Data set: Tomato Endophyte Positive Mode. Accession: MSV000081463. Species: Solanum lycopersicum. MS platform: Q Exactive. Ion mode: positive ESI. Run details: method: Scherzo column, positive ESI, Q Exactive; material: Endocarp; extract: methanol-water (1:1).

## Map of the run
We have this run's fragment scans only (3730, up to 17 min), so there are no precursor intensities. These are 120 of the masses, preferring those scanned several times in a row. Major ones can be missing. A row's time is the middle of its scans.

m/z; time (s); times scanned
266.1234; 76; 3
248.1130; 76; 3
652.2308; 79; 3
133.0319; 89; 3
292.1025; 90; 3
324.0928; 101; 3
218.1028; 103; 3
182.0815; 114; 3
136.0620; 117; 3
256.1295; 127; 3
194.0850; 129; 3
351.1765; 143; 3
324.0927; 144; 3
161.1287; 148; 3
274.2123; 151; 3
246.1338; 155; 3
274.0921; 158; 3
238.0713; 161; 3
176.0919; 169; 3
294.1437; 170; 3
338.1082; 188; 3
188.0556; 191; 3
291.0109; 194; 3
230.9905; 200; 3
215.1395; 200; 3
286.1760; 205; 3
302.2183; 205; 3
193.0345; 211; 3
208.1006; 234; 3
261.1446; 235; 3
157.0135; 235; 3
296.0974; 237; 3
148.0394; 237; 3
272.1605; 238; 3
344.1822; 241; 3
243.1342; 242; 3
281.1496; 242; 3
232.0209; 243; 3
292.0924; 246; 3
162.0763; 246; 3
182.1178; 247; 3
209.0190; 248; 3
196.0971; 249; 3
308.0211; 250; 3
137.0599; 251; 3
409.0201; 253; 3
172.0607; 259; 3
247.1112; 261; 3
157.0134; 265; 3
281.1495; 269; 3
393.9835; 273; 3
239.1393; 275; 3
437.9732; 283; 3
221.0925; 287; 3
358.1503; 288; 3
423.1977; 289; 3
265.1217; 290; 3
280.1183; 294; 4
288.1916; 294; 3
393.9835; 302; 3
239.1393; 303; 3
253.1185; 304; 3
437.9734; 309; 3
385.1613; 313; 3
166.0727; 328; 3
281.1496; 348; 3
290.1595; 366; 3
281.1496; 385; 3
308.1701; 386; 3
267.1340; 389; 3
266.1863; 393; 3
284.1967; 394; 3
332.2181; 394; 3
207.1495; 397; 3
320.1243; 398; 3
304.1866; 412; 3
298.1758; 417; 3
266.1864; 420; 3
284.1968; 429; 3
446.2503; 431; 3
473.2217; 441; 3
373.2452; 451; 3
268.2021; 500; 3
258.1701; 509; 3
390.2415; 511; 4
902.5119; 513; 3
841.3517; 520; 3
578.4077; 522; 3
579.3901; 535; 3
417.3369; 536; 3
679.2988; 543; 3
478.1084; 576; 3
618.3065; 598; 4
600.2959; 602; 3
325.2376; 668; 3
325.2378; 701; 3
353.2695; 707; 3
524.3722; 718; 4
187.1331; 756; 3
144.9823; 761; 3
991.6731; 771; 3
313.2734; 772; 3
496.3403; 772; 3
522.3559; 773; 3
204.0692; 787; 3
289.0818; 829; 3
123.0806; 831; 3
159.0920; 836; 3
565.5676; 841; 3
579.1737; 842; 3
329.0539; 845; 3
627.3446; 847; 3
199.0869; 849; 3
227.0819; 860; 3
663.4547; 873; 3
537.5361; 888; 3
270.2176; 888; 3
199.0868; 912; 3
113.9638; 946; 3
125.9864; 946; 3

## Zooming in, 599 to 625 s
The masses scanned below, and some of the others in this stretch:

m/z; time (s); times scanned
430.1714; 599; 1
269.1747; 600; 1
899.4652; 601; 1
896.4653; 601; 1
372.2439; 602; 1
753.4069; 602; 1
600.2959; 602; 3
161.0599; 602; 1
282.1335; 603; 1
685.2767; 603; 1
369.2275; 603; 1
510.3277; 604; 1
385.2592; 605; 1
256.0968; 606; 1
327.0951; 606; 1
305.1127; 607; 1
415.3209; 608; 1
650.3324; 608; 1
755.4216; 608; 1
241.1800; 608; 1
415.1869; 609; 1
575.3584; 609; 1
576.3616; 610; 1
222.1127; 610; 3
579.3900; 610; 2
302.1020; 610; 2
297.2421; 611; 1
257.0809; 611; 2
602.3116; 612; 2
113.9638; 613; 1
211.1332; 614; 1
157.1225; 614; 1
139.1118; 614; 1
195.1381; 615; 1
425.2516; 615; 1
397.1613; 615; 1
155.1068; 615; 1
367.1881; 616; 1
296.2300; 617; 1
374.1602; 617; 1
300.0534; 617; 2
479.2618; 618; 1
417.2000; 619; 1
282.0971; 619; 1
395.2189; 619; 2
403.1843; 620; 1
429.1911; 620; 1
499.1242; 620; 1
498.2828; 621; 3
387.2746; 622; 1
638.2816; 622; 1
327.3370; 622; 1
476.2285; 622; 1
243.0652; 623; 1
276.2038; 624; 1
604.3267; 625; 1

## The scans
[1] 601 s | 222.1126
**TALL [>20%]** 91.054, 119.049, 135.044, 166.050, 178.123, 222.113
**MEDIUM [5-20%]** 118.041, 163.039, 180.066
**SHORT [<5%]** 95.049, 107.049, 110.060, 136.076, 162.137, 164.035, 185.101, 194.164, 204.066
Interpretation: Likely formula C12H15NO3 ([M+H]+, ion C12H16NO3+). (p = 0.77).
Peak formulas, by exact mass: 91.054 = C7H7+ | 95.049 = C6H7O+ | 107.049 = C7H7O+ | 110.060 = C6H8NO+ | 118.041 = C8H6O+• | 119.049 = C8H7O+ | 135.044 = C8H7O2+ | 136.076 = C8H10NO+ | 163.039 = C9H7O3+ | 164.035 = C8H6NO3+ | 166.050 = C8H8NO3+ | 178.123 = C11H16NO+ | 180.066 = C9H10NO3+ | 222.113 = C12H16NO3+ (precursor)

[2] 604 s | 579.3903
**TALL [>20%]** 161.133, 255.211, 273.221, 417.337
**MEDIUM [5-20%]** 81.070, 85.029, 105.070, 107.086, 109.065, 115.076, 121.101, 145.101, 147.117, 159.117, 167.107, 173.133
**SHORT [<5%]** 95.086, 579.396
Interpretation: Likely Timosaponin a1, CC1CCC2(OC1)OC1CC3C4CCC5CC(OC6OC(CO)C(O)C(O)C6O)CCC5(C)C4CCC3(C)C1C2C or a close isomer (C33H54O8, [M+H]+). (p = 0.80).
Structure candidates, most likely first: Timosaponin a1, CC1CCC2(OC1)OC1CC3C4CCC5CC(OC6OC(CO)C(O)C(O)C6O)CCC5(C)C4CCC3(C)C1C2C as [M+H]+, p=6% | Asparagoside B, CC(CCC1(O)OC2CC3C4CCC5CC(O)CCC5(C)C4CCC3(C)C2C1C)COC1OC(CO)C(O)C(O)C1O as [M+H-H2O]+, p=4% | CC1CCC2(OC1)OC1CC3C4CCC5CC(OC(O)C(O)=C(O)C(O)CCO)CCC5(C)C4CCC3(C)C1C2C as [M+H]+, p=4% | other, p=86%
Peak formulas, by exact mass: 81.070 = C6H9+ | 85.029 = C4H5O2+ | 95.086 = C7H11+ | 105.070 = C8H9+ | 107.086 = C8H11+ | 109.065 = C7H9O+ | 115.076 = C6H11O2+ | 121.101 = C9H13+ | 145.101 = C11H13+ | 147.117 = C11H15+ | 159.117 = C12H15+ | 161.133 = C12H17+ | 167.107 = C10H15O2+ | 173.133 = C13H17+ | 255.211 = C19H27+ | 273.221 = C19H29O+ | 417.337 = C27H45O3+ | 579.396 = C33H55O8+ (precursor)

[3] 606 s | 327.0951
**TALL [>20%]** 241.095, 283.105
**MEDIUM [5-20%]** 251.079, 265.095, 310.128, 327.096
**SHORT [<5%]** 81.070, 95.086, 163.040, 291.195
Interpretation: Likely formula C15H16N2O5 ([M+Na]+, ion C15H16N2NaO5+). (p = 0.79).
Structure candidates for C15H16N2O5 [M+Na]+, most likely first: COC(=O)C(Cc1c[nH]c2ccccc12)NC(=O)CC(=O)O (in silico), p=17% | other, p=83%
Peak formulas, by exact mass: 81.070 = C6H9+ | 241.095 = C12H14N2NaO2+ | 251.079 = C13H12N2NaO2+ | 265.095 = C14H14N2NaO2+ | 283.105 = C14H16N2NaO3+ | 327.096 = C15H16N2NaO5+ (precursor)

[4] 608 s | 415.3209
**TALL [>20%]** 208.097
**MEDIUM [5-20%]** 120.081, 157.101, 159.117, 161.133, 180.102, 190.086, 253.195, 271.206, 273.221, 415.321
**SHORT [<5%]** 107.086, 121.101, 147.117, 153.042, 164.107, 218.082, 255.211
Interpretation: Small ions: 161.133 C12H17+, 159.117 C12H15+, 157.101 C12H13+, 120.081 C8H10N+. Formula: undetermined. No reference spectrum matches.

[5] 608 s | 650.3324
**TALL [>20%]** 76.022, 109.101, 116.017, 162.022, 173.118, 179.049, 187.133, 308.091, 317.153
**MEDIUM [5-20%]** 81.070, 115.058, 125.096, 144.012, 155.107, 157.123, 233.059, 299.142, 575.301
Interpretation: Precursor loses C2H5NO2 to 575.301. Small ions: 173.118 C9H17O3+, 157.123 C9H17O2+, 155.107 C9H15O2+, 125.096 C8H13O+, 109.101 C8H13+, 81.070 C6H9+. Formula: undetermined. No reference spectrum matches.

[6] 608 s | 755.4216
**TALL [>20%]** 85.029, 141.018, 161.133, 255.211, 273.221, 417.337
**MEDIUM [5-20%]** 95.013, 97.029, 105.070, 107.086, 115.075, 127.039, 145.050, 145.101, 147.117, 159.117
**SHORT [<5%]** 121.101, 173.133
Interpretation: Likely formula C39H62O14 ([M+H]+, ion C39H63O14+). (p = 0.89). Class: Steroids and steroid derivatives.
Peak formulas, by exact mass: 85.029 = C4H5O2+ | 95.013 = C5H3O2+ | 97.029 = C5H5O2+ | 105.070 = C8H9+ | 107.086 = C8H11+ | 115.075 = C6H11O2+ | 121.101 = C9H13+ | 127.039 = C6H7O3+ | 141.018 = C6H5O4+ | 145.050 = C6H9O4+ | 145.101 = C11H13+ | 147.117 = C11H15+ | 159.117 = C12H15+ | 161.133 = C12H17+ | 173.133 = C13H17+ | 255.211 = C19H27+ | 273.221 = C19H29O+ | 417.337 = C27H45O3+

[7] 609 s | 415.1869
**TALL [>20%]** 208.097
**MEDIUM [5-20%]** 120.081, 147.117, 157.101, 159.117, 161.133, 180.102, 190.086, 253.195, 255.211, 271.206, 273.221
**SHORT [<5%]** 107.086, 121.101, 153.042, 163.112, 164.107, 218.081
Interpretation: Ion formula C22H27N2O6+; adduct and structure open. (p = 0.99). Class: Carboxylic acids and derivatives.
Peak formulas, by exact mass: 120.081 = C8H10N+ | 147.117 = C11H15+ | 157.101 = C12H13+ | 159.117 = C12H15+ | 161.133 = C12H17+ | 164.107 = C10H14NO+ | 180.102 = C10H14NO2+ | 190.086 = C11H12NO2+ | 208.097 = C11H14NO3+ | 218.081 = C12H12NO3+ | 253.195 = C19H25+ | 255.211 = C19H27+ | 271.206 = C19H27O+

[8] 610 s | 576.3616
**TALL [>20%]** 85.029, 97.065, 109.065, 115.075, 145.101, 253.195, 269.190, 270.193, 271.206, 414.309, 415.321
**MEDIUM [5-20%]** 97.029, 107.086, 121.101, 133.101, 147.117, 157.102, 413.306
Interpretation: Ion formula C33H51O8+; adduct and structure open. (p = 0.91) Class: Steroids and steroid derivatives. The selected precursor is its M+1 isotope peak.

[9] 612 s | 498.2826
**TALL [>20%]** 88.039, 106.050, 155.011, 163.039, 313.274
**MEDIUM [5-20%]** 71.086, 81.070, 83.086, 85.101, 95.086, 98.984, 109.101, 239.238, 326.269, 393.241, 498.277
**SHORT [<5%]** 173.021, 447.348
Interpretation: Tentatively the lipid LPS 16:0 (C22H44NO9P, [M+H]+). (p = 0.54).
Peak formulas, by exact mass: 71.086 = C5H11+ | 81.070 = C6H9+ | 83.086 = C6H11+ | 85.101 = C6H13+ | 88.039 = C3H6NO2+ | 95.086 = C7H11+ | 98.984 = H4O4P+ | 106.050 = C3H8NO3+ | 109.101 = C8H13+ | 155.011 = C3H8O5P+ | 163.039 = C9H7O3+ | 173.021 = C3H10O6P+ | 239.238 = C16H31O+ | 313.274 = C19H37O3+ | 326.269 = C19H36NO3+ | 393.241 = C19H38O6P+

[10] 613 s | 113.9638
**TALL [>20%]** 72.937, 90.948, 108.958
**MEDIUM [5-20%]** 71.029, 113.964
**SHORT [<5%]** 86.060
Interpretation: Likely iron adduct ion: FeC2H4NO+. (p = 0.97)

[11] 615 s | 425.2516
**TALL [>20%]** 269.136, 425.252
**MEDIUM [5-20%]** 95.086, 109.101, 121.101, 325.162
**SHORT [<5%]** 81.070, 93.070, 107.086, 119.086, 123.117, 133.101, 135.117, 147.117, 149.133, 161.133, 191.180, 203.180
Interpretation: Likely formula C21H38O7 ([M+Na]+, ion C21H38NaO7+). (p = 0.87).
Peak formulas, by exact mass: 81.070 = C6H9+ | 93.070 = C7H9+ | 95.086 = C7H11+ | 107.086 = C8H11+ | 109.101 = C8H13+ | 119.086 = C9H11+ | 121.101 = C9H13+ | 123.117 = C9H15+ | 133.101 = C10H13+ | 135.117 = C10H15+ | 147.117 = C11H15+ | 149.133 = C11H17+ | 161.133 = C12H17+ | 191.180 = C14H23+ | 203.180 = C15H23+ | 269.136 = C12H22NaO5+ | 325.162 = C15H26NaO6+ | 425.252 = C21H38NaO7+ (precursor)

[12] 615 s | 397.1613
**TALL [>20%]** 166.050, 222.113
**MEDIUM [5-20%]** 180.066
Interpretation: Tentative formulas, best first: C18H25N2O8+ 0.81. If right, neutral C18H24N2O8, [M+H]+. Under C18H25N2O8+: fragment formulas: 222.113 C12H16NO3+, 180.066 C9H10NO3+, 166.050 C8H8NO3+. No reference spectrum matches.

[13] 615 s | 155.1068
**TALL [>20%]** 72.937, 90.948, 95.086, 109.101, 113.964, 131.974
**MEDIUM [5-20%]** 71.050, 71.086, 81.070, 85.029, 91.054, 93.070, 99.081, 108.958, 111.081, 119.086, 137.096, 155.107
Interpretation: Likely formula C9H14O2 ([M+H]+, ion C9H15O2+). Much of the strong signal is not assigned to this ion.

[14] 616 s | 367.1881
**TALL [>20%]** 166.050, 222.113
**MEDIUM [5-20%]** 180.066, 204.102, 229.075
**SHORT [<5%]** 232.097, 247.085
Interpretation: Tentative formulas, best first: C18H27N2O6+ 0.09. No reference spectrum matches.

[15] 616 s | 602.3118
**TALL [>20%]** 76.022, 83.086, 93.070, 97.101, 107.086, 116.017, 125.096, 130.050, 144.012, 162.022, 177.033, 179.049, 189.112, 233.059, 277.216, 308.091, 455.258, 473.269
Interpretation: Likely formula C28H47N3O9S ([M+H]+, ion C28H48N3O9S+). (p = 0.79). Class: Carboxylic acids and derivatives.
Peak formulas, by exact mass: 76.022 = C2H6NS+ | 83.086 = C6H11+ | 93.070 = C7H9+ | 97.101 = C7H13+ | 107.086 = C8H11+ | 116.017 = C4H6NOS+ | 125.096 = C8H13O+ | 130.050 = C5H8NO3+ | 144.012 = C5H6NO2S+ | 162.022 = C5H8NO3S+ | 189.112 = C9H17O4+ | 277.216 = C18H29O2+ | 455.258 = C23H39N2O5S+ | 473.269 = C23H41N2O6S+

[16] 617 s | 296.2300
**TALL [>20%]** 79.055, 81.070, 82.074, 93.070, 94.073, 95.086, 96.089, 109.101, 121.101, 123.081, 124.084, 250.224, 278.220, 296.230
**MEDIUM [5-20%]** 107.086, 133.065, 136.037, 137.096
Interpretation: Ion formula C18H31O3+; adduct and structure open. The selected precursor is its M+1 isotope peak.

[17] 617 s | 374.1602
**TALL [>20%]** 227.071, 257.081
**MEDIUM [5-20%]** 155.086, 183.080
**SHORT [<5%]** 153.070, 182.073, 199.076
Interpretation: Tentative composition C20H24NO6+. (p = 0.75).
Peak formulas, by exact mass: 153.070 = C12H9+ | 155.086 = C12H11+ | 183.080 = C13H11O+ | 227.071 = C14H11O3+ | 257.081 = C15H13O4+

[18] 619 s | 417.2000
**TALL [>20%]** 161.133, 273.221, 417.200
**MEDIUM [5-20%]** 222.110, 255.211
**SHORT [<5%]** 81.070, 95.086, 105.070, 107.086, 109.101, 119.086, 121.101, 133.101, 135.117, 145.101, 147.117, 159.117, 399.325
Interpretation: Small ions: 161.133 C12H17+, 159.117 C12H15+, 147.117 C11H15+, 145.101 C11H13+, 135.117 C10H15+, 133.101 C10H13+, 121.101 C9H13+, 119.086 C9H11+, 109.101 C8H13+, 107.086 C8H11+, 105.070 C8H9+, 95.086 C7H11+, 81.070 C6H9+. Tentative formulas, best first: C20H30N2NaO6+ 0.14. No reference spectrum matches.

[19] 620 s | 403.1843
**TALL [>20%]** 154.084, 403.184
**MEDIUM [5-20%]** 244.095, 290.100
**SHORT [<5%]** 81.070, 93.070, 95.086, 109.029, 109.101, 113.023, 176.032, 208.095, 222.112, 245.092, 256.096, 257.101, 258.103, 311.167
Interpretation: Small ions: 109.029 C6H5O2+, 95.086 C7H11+, 81.070 C6H9+. Formula: undetermined. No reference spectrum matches.

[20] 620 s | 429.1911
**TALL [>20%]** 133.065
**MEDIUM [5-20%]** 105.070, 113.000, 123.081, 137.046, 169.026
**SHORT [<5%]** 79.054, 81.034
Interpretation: Tentative composition C24H29O7+. (p = 0.83).
Peak formulas, by exact mass: 105.070 = C8H9+ | 123.081 = C8H11O+ | 133.065 = C9H9O+

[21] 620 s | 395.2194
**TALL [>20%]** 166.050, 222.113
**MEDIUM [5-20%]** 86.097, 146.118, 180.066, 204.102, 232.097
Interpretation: Tentative composition C23H32NaO4+. Another ion of the same compound would help confirm this. Much of the strong signal is not assigned to this ion.

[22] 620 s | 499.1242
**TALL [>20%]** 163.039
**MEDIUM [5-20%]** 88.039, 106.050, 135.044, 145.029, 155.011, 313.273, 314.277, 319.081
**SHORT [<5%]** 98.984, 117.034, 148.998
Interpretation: Ion formula C25H23O11+; adduct and structure open. (p = 1.00). Class: Organooxygen compounds.
Peak formulas, by exact mass: 117.034 = C8H5O+ | 135.044 = C8H7O2+ | 145.029 = C9H5O2+ | 163.039 = C9H7O3+ | 319.081 = C16H15O7+

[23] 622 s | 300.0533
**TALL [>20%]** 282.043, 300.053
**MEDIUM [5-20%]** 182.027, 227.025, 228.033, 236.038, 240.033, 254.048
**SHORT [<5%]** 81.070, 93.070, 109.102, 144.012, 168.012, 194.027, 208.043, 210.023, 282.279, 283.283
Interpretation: Tentative composition C12H14NO6S+. (p = 0.53).
Peak formulas, by exact mass: 81.070 = C6H9+ | 93.070 = C7H9+ | 144.012 = C5H6NO2S+ | 168.012 = C7H6NO2S+ | 182.027 = C8H8NO2S+ | 194.027 = C9H8NO2S+ | 208.043 = C10H10NO2S+ | 210.023 = C9H8NO3S+ | 227.025 = C9H9NO4S+• | 228.033 = C9H10NO4S+ | 236.038 = C11H10NO3S+ | 240.033 = C10H10NO4S+ | 254.048 = C11H12NO4S+ | 282.043 = C12H12NO5S+ | 300.053 = C12H14NO6S+ (precursor)

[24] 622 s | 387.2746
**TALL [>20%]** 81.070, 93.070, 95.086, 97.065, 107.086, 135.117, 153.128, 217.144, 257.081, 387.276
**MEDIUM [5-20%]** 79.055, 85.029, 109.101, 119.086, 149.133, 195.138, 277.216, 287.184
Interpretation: Small ions: 153.128 C10H17O+, 149.133 C11H17+, 135.117 C10H15+, 119.086 C9H11+, 109.101 C8H13+, 107.086 C8H11+, 97.065 C6H9O+, 95.086 C7H11+, 93.070 C7H9+, 85.029 C4H5O2+, 81.070 C6H9+, 79.055 C6H7+. Formula: undetermined. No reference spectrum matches.

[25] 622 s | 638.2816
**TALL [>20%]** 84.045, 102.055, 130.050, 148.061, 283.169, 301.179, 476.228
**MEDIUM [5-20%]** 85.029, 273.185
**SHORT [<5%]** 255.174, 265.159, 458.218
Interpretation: Likely formula C31H43NO13 ([M+H]+, ion C31H44NO13+). (p = 0.85).
Peak formulas, by exact mass: 84.045 = C4H6NO+ | 85.029 = C4H5O2+ | 102.055 = C4H8NO2+ | 130.050 = C5H8NO3+ | 148.061 = C5H10NO4+ | 255.174 = C18H23O+ | 265.159 = C19H21O+ | 273.185 = C18H25O2+ | 283.169 = C19H23O2+ | 301.179 = C19H25O3+ | 458.218 = C25H32NO7+ | 476.228 = C25H34NO8+

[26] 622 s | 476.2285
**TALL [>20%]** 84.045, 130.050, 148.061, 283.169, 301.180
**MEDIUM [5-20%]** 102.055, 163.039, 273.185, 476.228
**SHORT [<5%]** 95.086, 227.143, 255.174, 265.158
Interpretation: Ion formula C25H34NO8+; adduct and structure open. (p = 0.92).
Peak formulas, by exact mass: 84.045 = C4H6NO+ | 102.055 = C4H8NO2+ | 130.050 = C5H8NO3+ | 148.061 = C5H10NO4+ | 163.039 = C9H7O3+ | 255.174 = C18H23O+ | 265.158 = C19H21O+ | 273.185 = C18H25O2+ | 283.169 = C19H23O2+ | 301.180 = C19H25O3+ | 476.228 = C25H34NO8+ (precursor)

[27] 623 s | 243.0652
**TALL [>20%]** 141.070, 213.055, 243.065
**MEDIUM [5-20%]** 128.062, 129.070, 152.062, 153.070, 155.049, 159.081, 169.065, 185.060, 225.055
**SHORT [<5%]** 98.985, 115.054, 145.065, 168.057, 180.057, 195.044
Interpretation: Likely formula C14H10O4 ([M+H]+, ion C14H11O4+). (p = 0.82).
Peak formulas, by exact mass: 115.054 = C9H7+ | 128.062 = C10H8+• | 129.070 = C10H9+ | 141.070 = C11H9+ | 145.065 = C10H9O+ | 152.062 = C12H8+• | 153.070 = C12H9+ | 155.049 = C11H7O+ | 159.081 = C11H11O+ | 168.057 = C12H8O+• | 169.065 = C12H9O+ | 185.060 = C12H9O2+ | 195.044 = C13H7O2+ | 213.055 = C13H9O3+ | 225.055 = C14H9O3+ | 243.065 = C14H11O4+ (precursor)

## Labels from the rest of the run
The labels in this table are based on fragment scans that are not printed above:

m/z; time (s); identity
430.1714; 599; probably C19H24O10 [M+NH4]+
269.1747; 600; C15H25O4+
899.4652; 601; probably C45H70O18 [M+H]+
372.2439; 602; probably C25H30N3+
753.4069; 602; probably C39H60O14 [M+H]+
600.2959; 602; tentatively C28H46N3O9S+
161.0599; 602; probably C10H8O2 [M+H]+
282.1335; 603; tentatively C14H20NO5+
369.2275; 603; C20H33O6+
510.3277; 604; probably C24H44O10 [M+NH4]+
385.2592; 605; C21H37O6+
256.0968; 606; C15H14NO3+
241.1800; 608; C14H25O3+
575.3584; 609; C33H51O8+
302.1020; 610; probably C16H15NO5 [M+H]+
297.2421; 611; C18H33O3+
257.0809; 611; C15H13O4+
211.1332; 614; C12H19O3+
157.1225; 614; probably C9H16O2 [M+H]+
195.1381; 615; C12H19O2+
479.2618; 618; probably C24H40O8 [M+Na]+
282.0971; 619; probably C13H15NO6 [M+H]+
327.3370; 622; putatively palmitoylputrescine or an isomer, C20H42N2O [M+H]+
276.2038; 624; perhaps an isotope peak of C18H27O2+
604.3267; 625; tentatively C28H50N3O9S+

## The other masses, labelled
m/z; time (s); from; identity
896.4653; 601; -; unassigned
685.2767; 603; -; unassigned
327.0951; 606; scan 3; probably C15H16N2O5 [M+Na]+
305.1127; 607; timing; probably [M+H]+ of the molecule that gives 327.0951 (C15H16N2O5)
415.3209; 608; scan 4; unassigned
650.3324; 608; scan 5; unassigned
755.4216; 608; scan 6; probably C39H62O14 [M+H]+
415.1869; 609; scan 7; C22H27N2O6+
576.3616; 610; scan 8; perhaps an isotope peak of C33H51O8+
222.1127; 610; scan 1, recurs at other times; probably C12H15NO3 [M+H]+ (perhaps background, or a peak's tail)
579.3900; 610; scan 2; likely Timosaponin a1 or an isomer, C33H54O8 [M+H]+
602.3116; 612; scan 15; probably C28H47N3O9S [M+H]+
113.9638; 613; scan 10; probably an iron adduct ion
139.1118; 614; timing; probably [M+H-H2O]+ of the molecule that gives 157.1225 (C9H16O2)
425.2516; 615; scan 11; probably C21H38O7 [M+Na]+
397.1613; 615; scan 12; unassigned
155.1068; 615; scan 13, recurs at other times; probably C9H14O2 [M+H]+ (the spectrum may be mixed) (perhaps background, or a peak's tail)
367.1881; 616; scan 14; unassigned
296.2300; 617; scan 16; perhaps an isotope peak of C18H31O3+
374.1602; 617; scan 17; tentatively C20H24NO6+
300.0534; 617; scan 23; tentatively C12H14NO6S+
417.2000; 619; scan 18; unassigned
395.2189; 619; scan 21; tentatively C23H32NaO4+ (the spectrum may be mixed)
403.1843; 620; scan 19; unassigned
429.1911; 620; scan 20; tentatively C24H29O7+
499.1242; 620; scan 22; C25H23O11+
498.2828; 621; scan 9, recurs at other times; tentatively LPS 16:0, C22H44NO9P [M+H]+ (perhaps background, or a peak's tail)
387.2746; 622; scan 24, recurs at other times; unassigned (perhaps background, or a peak's tail)
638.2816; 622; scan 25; probably C31H43NO13 [M+H]+
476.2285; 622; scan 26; C25H34NO8+
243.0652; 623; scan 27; probably C14H10O4 [M+H]+

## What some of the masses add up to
- At 606 s, 2 masses probably come from one molecule, C15H16N2O5: 327.0951 [M+Na]+ and 305.1127 [M+H]+.
- At 614 s, 2 masses probably come from one molecule, C9H16O2: 157.1225 [M+H]+ and 139.1118 [M+H-H2O]+.